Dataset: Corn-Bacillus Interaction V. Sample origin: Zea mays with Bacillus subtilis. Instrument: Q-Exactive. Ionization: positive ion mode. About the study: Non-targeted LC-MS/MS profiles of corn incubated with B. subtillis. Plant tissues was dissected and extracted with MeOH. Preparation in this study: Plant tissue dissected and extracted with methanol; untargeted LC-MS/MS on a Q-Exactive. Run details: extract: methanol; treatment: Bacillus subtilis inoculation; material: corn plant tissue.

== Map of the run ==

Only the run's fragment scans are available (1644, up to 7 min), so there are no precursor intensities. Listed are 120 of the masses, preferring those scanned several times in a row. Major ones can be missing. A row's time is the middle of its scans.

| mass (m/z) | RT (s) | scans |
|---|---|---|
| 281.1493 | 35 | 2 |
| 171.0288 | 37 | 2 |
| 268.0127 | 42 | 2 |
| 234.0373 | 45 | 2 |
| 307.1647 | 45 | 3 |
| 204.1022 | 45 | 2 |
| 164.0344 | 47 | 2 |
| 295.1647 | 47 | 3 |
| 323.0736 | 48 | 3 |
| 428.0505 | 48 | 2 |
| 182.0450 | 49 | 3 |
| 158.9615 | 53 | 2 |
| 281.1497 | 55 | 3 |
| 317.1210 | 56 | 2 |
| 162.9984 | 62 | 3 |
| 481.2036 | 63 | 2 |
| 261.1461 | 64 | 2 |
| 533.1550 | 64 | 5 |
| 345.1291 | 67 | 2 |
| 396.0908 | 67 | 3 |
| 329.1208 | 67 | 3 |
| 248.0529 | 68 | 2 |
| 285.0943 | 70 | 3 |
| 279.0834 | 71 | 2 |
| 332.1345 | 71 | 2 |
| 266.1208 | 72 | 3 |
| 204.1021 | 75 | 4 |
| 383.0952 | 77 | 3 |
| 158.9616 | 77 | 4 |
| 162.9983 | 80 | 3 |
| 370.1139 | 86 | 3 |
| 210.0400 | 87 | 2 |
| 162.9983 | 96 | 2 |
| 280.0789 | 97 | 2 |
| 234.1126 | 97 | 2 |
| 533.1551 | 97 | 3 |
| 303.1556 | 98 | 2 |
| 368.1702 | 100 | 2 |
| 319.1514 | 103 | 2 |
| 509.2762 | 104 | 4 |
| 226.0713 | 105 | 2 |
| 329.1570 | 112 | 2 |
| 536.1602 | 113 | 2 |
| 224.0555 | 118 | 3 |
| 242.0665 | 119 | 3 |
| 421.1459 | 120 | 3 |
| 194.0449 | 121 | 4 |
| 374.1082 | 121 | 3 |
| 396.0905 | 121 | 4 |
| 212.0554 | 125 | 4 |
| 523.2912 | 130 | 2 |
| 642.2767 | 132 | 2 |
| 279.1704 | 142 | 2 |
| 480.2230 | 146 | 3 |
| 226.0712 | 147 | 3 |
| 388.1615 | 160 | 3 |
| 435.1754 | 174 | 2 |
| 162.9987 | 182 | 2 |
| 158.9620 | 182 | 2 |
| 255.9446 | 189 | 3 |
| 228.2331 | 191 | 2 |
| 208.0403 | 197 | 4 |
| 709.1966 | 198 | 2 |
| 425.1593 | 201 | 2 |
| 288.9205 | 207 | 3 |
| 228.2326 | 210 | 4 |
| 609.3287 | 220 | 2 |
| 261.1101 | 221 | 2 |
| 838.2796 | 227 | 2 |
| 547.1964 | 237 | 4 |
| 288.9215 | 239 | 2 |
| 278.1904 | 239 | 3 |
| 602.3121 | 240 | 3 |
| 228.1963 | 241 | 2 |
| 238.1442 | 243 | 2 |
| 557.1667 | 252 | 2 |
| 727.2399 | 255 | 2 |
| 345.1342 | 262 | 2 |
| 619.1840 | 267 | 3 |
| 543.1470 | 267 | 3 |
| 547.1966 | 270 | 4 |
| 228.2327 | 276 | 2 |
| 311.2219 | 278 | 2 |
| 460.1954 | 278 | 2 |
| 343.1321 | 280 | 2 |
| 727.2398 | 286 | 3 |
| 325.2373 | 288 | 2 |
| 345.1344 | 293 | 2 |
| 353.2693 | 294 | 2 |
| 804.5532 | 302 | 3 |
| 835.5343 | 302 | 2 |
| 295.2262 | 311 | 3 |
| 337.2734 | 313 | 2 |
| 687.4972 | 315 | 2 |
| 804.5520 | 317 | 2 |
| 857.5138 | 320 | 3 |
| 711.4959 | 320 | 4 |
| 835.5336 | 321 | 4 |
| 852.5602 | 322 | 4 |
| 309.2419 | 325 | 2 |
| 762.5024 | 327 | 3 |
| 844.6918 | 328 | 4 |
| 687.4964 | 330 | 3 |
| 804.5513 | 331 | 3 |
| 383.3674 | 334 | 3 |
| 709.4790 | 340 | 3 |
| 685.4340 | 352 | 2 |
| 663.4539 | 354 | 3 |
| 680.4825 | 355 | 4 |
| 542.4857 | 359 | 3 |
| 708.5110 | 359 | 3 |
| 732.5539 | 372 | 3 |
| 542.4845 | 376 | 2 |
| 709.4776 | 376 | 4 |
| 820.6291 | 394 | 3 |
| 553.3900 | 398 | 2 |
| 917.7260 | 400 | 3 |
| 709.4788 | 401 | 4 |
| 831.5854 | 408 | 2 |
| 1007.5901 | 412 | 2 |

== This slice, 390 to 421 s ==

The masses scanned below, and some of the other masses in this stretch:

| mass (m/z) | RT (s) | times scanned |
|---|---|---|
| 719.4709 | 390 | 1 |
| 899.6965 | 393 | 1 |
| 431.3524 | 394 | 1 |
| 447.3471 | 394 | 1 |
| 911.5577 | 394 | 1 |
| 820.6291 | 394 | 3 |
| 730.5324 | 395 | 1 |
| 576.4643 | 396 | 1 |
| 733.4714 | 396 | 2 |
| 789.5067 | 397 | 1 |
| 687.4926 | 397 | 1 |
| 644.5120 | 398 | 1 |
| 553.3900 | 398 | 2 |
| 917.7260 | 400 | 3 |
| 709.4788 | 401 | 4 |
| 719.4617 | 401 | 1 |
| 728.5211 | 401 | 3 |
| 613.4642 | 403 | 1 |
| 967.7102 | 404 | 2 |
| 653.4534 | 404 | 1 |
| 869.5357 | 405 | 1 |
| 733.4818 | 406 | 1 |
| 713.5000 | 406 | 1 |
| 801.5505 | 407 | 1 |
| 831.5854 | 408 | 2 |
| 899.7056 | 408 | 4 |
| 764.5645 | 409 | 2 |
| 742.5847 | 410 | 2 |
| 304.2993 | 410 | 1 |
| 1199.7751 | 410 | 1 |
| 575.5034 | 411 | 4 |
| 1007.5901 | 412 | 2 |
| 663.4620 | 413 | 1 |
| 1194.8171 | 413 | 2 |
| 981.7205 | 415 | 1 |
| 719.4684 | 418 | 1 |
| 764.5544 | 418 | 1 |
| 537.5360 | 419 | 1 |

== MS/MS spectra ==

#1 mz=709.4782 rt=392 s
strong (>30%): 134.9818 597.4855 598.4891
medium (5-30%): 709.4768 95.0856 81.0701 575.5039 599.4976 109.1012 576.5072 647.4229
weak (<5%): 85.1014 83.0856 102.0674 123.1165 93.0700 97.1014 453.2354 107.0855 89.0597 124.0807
C38H71NaO8P+; most likely C38H71O8P as [M+Na]+. No structure assigned. Estimated probability 0.99. Class: Glycerophospholipids.
Candidates for C38H71O8P [M+Na]+, with the chance of each: CCCCCC=CCC=CCCCCCCCC(=O)OC(COC(=O)CCCCCCCCCCCCCCC)COP(=O)(O)OC, p=21%; CCCC=CCC=CCCCCCCCC(=O)OC(COC(=O)CCCCCCCCCCCCCCCCC)COP(=O)(O)OC, p=4%; CCCCCC=CCC=CCCCCCCCCCC(=O)OC(COC(=O)CCCCCCCCCCCCC)COP(=O)(O)OC, p=3%; CCCCCCC=CCC=CCCCCCCCC(=O)OC(COC(=O)CCCCCCCCCCCCCC)COP(=O)(O)OC, p=3%; none of these, p=69%
Assigned peaks: 709.4768: C38H71NaO8P+ precursor; 134.9818: CH5NaO4P+; 109.1012: C8H13+; 95.0856: C7H11+; 85.1014: C6H13+; 83.0856: C6H11+; 81.0701: C6H9+

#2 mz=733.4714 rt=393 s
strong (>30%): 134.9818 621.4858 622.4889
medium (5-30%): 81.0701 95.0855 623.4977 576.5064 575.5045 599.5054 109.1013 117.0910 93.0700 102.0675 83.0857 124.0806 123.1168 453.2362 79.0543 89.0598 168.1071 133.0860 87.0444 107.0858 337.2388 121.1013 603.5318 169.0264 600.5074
Fragments with one fitting formula: 123.1168 C9H15+, 121.1013 C9H13+, 109.1013 C8H13+, 107.0858 C8H11+, 95.0855 C7H11+, 93.0700 C7H9+, 89.0598 C4H9O2+, 87.0444 C4H7O2+, 83.0857 C6H11+, 81.0701 C6H9+, 79.0543 C6H7+.

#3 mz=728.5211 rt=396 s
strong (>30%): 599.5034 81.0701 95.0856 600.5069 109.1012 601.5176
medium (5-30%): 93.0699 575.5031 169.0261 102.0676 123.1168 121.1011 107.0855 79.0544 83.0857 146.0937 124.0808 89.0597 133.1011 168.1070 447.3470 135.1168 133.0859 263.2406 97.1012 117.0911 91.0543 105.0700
[M+NH4]+ of C40H71O8P; probably CCCCCC=CCC=CCCCCCCCC(=O)OCC(COP(=O)(O)OC)OC(=O)CCCCCCCC=CCC=CCCCCC or a near isomer. Estimated probability 0.70.
Assigned peaks: 601.5176: C39H69O4+; 599.5034: C39H67O4+; 575.5031: C37H67O4+; 447.3470: C28H47O4+; 169.0261: C4H10O5P+; 135.1168: C10H15+; 133.1011: C10H13+; 123.1168: C9H15+; 121.1011: C9H13+; 117.0911: C6H13O2+; 109.1012: C8H13+; 107.0855: C8H11+; 105.0700: C8H9+; 97.1012: C7H13+; 95.0856: C7H11+; 93.0699: C7H9+; 91.0543: C7H7+; 83.0857: C6H11+; 81.0701: C6H9+; 79.0544: C6H7+

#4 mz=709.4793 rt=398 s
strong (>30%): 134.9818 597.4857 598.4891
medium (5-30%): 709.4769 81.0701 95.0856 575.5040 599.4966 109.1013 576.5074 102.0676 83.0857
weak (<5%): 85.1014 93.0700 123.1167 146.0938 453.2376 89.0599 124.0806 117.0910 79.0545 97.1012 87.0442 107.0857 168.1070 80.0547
C38H71NaO8P+; most likely C38H71O8P as [M+Na]+. No structure assigned. Estimated probability 0.99. Class: Glycerophospholipids.
Candidates for C38H71O8P [M+Na]+, with the chance of each: CCCCCC=CCC=CCCCCCCCC(=O)OC(COC(=O)CCCCCCCCCCCCCCC)COP(=O)(O)OC, p=21%; CCCC=CCC=CCCCCCCCC(=O)OC(COC(=O)CCCCCCCCCCCCCCCCC)COP(=O)(O)OC, p=4%; CCCCCC=CCC=CCCCCCCCCCC(=O)OC(COC(=O)CCCCCCCCCCCCC)COP(=O)(O)OC, p=3%; CCCCCCC=CCC=CCCCCCCCC(=O)OC(COC(=O)CCCCCCCCCCCCCC)COP(=O)(O)OC, p=3%; none of these, p=69%
Assigned peaks: 709.4769: C38H71NaO8P+ precursor; 453.2376: C22H39NaO6P+; 134.9818: CH5NaO4P+; 123.1167: C9H15+; 109.1013: C8H13+; 95.0856: C7H11+; 93.0700: C7H9+; 85.1014: C6H13+; 83.0857: C6H11+; 81.0701: C6H9+

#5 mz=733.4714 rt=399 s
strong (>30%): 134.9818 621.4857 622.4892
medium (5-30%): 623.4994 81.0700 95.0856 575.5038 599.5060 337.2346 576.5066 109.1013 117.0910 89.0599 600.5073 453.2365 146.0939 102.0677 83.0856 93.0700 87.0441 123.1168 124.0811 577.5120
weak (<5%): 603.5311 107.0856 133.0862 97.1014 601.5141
Fragments with one fitting formula: 123.1168 C9H15+, 109.1013 C8H13+, 95.0856 C7H11+, 93.0700 C7H9+, 89.0599 C4H9O2+, 87.0441 C4H7O2+, 83.0856 C6H11+, 81.0700 C6H9+.

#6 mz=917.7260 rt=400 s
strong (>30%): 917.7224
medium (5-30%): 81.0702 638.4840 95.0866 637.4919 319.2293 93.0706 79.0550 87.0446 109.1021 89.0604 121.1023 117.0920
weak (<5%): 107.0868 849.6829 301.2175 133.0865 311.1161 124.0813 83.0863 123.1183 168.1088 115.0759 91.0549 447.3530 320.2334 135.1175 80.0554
Best ion formula, uncertain: C57H98NaO7+. This scan alone may not settle the call.

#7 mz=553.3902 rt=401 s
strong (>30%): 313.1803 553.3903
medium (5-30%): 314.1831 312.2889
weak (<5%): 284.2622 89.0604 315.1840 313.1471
Best ion formula, uncertain: C30H58NaO5S+. Estimated probability 0.71.
Candidates for C30H58O5S [M+Na]+, with the chance of each: Didodecyl 3,3'-sulphinylbispropionate, CCCCCCCCCCCCOC(=O)CC[S+]([O-])CCC(=O)OCCCCCCCCCCCC, p=37%; none of these, p=63%
Assigned peaks: 553.3903: C30H58NaO5S+ precursor; 313.1803: C15H30NaO3S+

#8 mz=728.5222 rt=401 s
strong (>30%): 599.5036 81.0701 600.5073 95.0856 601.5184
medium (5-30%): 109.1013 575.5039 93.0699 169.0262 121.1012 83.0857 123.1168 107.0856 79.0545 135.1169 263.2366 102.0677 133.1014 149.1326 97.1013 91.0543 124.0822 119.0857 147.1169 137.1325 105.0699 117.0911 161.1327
[M+NH4]+ of C40H71O8P; probably CCCCCC=CCC=CCCCCCCCC(=O)OCC(COP(=O)(O)OC)OC(=O)CCCCCCCC=CCC=CCCCCC or a near isomer. Estimated probability 0.71.
Assigned peaks: 601.5184: C39H69O4+; 599.5036: C39H67O4+; 575.5039: C37H67O4+; 263.2366: C18H31O+; 169.0262: C4H10O5P+; 161.1327: C12H17+; 149.1326: C11H17+; 147.1169: C11H15+; 137.1325: C10H17+; 135.1169: C10H15+; 133.1014: C10H13+; 123.1168: C9H15+; 121.1012: C9H13+; 119.0857: C9H11+; 117.0911: C6H13O2+; 109.1013: C8H13+; 107.0856: C8H11+; 105.0699: C8H9+; 97.1013: C7H13+; 95.0856: C7H11+; 93.0699: C7H9+; 91.0543: C7H7+; 83.0857: C6H11+; 81.0701: C6H9+; 79.0545: C6H7+

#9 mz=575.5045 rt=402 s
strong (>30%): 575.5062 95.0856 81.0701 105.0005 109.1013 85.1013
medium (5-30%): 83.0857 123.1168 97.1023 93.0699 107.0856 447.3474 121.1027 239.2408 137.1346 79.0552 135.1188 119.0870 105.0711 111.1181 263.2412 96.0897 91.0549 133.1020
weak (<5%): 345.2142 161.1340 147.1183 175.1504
Fragments with one fitting formula: 133.1020 C10H13+, 123.1168 C9H15+, 109.1013 C8H13+, 107.0856 C8H11+, 95.0856 C7H11+, 93.0699 C7H9+, 91.0549 C7H7+, 85.1013 C6H13+, 83.0857 C6H11+, 81.0701 C6H9+, 79.0552 C6H7+.

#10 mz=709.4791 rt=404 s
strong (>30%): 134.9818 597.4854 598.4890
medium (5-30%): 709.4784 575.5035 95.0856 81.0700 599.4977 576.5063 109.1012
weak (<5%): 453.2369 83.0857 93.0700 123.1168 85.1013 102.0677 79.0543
C38H71NaO8P+; most likely C38H71O8P as [M+Na]+. No structure assigned. Estimated probability 0.99. Class: Glycerophospholipids.
Candidates for C38H71O8P [M+Na]+, with the chance of each: CCCCCC=CCC=CCCCCCCCC(=O)OC(COC(=O)CCCCCCCCCCCCCCC)COP(=O)(O)OC, p=21%; CCCC=CCC=CCCCCCCCC(=O)OC(COC(=O)CCCCCCCCCCCCCCCCC)COP(=O)(O)OC, p=4%; CCCCCC=CCC=CCCCCCCCCCC(=O)OC(COC(=O)CCCCCCCCCCCCC)COP(=O)(O)OC, p=3%; CCCCCCC=CCC=CCCCCCCCC(=O)OC(COC(=O)CCCCCCCCCCCCCC)COP(=O)(O)OC, p=3%; none of these, p=69%
Assigned peaks: 709.4784: C38H71NaO8P+ precursor; 599.4977: C37H68NaO4+; 453.2369: C22H39NaO6P+; 134.9818: CH5NaO4P+; 109.1012: C8H13+; 95.0856: C7H11+; 93.0700: C7H9+; 83.0857: C6H11+; 81.0700: C6H9+

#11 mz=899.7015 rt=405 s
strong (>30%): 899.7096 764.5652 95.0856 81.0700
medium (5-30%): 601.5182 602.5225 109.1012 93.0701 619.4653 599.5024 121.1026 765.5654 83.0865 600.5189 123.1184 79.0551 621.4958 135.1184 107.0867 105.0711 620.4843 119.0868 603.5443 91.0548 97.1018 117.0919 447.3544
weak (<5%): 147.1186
Best ion formula, uncertain: C57H94NaO6+. What was isolated is the M+2 isotope of that ion. Estimated probability 0.68.

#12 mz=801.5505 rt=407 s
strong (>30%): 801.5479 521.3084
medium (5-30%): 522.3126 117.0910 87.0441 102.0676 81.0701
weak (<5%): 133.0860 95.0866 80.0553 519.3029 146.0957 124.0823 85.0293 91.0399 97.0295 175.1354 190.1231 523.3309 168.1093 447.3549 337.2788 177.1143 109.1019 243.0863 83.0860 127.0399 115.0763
Best ion formula, uncertain: C45H78NaO10+. This scan alone may not settle the call. Estimated probability 0.69.
Assigned peaks: 801.5479: C45H78NaO10+ precursor; 243.0863: C11H15O6+; 127.0399: C6H7O3+; 117.0910: C6H13O2+; 115.0763: C6H11O2+; 109.1019: C8H13+; 95.0866: C7H11+; 91.0399: C3H7O3+; 87.0441: C4H7O2+; 85.0293: C4H5O2+; 83.0860: C6H11+; 81.0701: C6H9+

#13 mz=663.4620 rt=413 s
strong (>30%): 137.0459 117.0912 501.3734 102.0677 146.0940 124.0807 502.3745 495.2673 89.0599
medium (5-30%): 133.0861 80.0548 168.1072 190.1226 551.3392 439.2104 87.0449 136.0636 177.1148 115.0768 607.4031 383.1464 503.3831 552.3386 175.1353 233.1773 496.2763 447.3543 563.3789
Fragments with one fitting formula: 117.0912 C6H13O2+, 89.0599 C4H9O2+, 87.0449 C4H7O2+. Commonly read as 89.0599 (polyethylene glycol unit), though other structures fit.

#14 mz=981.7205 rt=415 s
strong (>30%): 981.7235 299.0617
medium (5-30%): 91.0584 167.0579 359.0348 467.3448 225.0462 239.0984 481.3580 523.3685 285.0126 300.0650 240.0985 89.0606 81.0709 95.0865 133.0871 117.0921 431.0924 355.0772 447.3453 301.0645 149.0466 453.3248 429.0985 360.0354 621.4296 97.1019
Fragments with one fitting formula: 97.1019 C7H13+, 95.0865 C7H11+, 89.0606 C4H9O2+. Commonly read as 89.0606 (polyethylene glycol unit), though other structures fit.

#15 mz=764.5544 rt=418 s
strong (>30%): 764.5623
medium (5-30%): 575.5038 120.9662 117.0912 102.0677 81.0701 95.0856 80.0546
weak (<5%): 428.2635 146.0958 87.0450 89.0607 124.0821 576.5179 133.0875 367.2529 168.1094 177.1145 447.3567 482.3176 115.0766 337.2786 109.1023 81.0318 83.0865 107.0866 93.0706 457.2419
Fragments with one fitting formula: 146.0958 C10H12N+, 95.0856 C7H11+, 93.0706 C7H9+, 89.0607 C4H9O2+, 87.0450 C4H7O2+, 83.0865 C6H11+, 81.0701 C6H9+. Commonly read as 89.0607 (polyethylene glycol unit), though other structures fit.

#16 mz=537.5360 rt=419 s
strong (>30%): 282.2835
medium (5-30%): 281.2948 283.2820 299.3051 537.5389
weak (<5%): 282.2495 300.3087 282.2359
The ion is C34H69N2O2+. This scan alone may not settle the call. Much of the strong signal is not assigned to this ion.

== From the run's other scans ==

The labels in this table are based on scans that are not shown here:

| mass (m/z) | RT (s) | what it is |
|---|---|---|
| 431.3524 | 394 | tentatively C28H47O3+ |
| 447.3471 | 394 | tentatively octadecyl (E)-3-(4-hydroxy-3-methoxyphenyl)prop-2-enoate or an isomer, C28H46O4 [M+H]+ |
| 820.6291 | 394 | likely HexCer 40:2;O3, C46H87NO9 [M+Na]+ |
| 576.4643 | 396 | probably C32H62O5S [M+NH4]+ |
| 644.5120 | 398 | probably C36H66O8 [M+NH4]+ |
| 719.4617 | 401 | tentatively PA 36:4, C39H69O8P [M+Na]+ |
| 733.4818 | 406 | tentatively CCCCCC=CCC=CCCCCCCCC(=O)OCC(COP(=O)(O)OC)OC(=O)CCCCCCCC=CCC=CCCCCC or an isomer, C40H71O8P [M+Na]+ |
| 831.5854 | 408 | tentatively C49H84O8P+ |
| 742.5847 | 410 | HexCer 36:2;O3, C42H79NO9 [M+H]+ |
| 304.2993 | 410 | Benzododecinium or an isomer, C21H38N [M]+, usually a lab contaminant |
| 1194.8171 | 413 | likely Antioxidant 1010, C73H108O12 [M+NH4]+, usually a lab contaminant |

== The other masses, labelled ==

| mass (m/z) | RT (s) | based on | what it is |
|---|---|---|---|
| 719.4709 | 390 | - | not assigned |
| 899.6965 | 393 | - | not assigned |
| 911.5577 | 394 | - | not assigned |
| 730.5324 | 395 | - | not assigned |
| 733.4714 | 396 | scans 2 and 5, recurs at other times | not assigned (perhaps background, or a peak's tail) |
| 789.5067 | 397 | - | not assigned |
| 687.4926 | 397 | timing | probably [M+H]+ of the molecule that gives 709.4788 (C38H71O8P) |
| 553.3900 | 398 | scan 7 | tentatively C30H58NaO5S+ |
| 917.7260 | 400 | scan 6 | tentatively C57H98NaO7+ |
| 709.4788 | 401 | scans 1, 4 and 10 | probably C38H71O8P [M+Na]+ |
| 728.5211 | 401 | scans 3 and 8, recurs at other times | likely CCCCCC=CCC=CCCCCCCCC(=O)OCC(COP(=O)(O)OC)OC(=O)CCCCCCCC=CCC=CCCCCC or an isomer, C40H71O8P [M+NH4]+ (perhaps background, or a peak's tail) |
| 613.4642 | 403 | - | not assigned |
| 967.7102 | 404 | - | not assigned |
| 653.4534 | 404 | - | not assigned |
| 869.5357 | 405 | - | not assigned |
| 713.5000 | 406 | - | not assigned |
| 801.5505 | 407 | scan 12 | tentatively C45H78NaO10+ |
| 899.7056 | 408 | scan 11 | perhaps an isotope peak of C57H94NaO6+ |
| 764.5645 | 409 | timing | probably [M+Na]+ of the molecule that gives 742.5847 (HexCer 36:2;O3) |
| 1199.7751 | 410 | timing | probably [M+Na]+ of the molecule that gives 1194.8171 (likely Antioxidant 1010), usually a lab contaminant |
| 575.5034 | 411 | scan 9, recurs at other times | not assigned (perhaps background, or a peak's tail) |
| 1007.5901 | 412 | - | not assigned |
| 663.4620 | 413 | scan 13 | not assigned |
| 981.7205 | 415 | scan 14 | not assigned |
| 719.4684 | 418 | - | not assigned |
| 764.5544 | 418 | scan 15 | not assigned |
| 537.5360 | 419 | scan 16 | probably C34H69N2O2+ (the spectrum may be mixed) |

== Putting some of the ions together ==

- At 401 s, 2 masses probably come from one molecule, C38H71O8P: 709.4788 [M+Na]+ and 687.4926 [M+H]+.
- At 410 s, 2 masses probably come from one molecule, HexCer 36:2;O3 (C42H79NO9): 742.5847 [M+H]+ and 764.5645 [M+Na]+.
- At 413 s, 2 masses probably come from one molecule, likely Antioxidant 1010 (C73H108O12), usually a lab contaminant: 1194.8171 [M+NH4]+ and 1199.7751 [M+Na]+.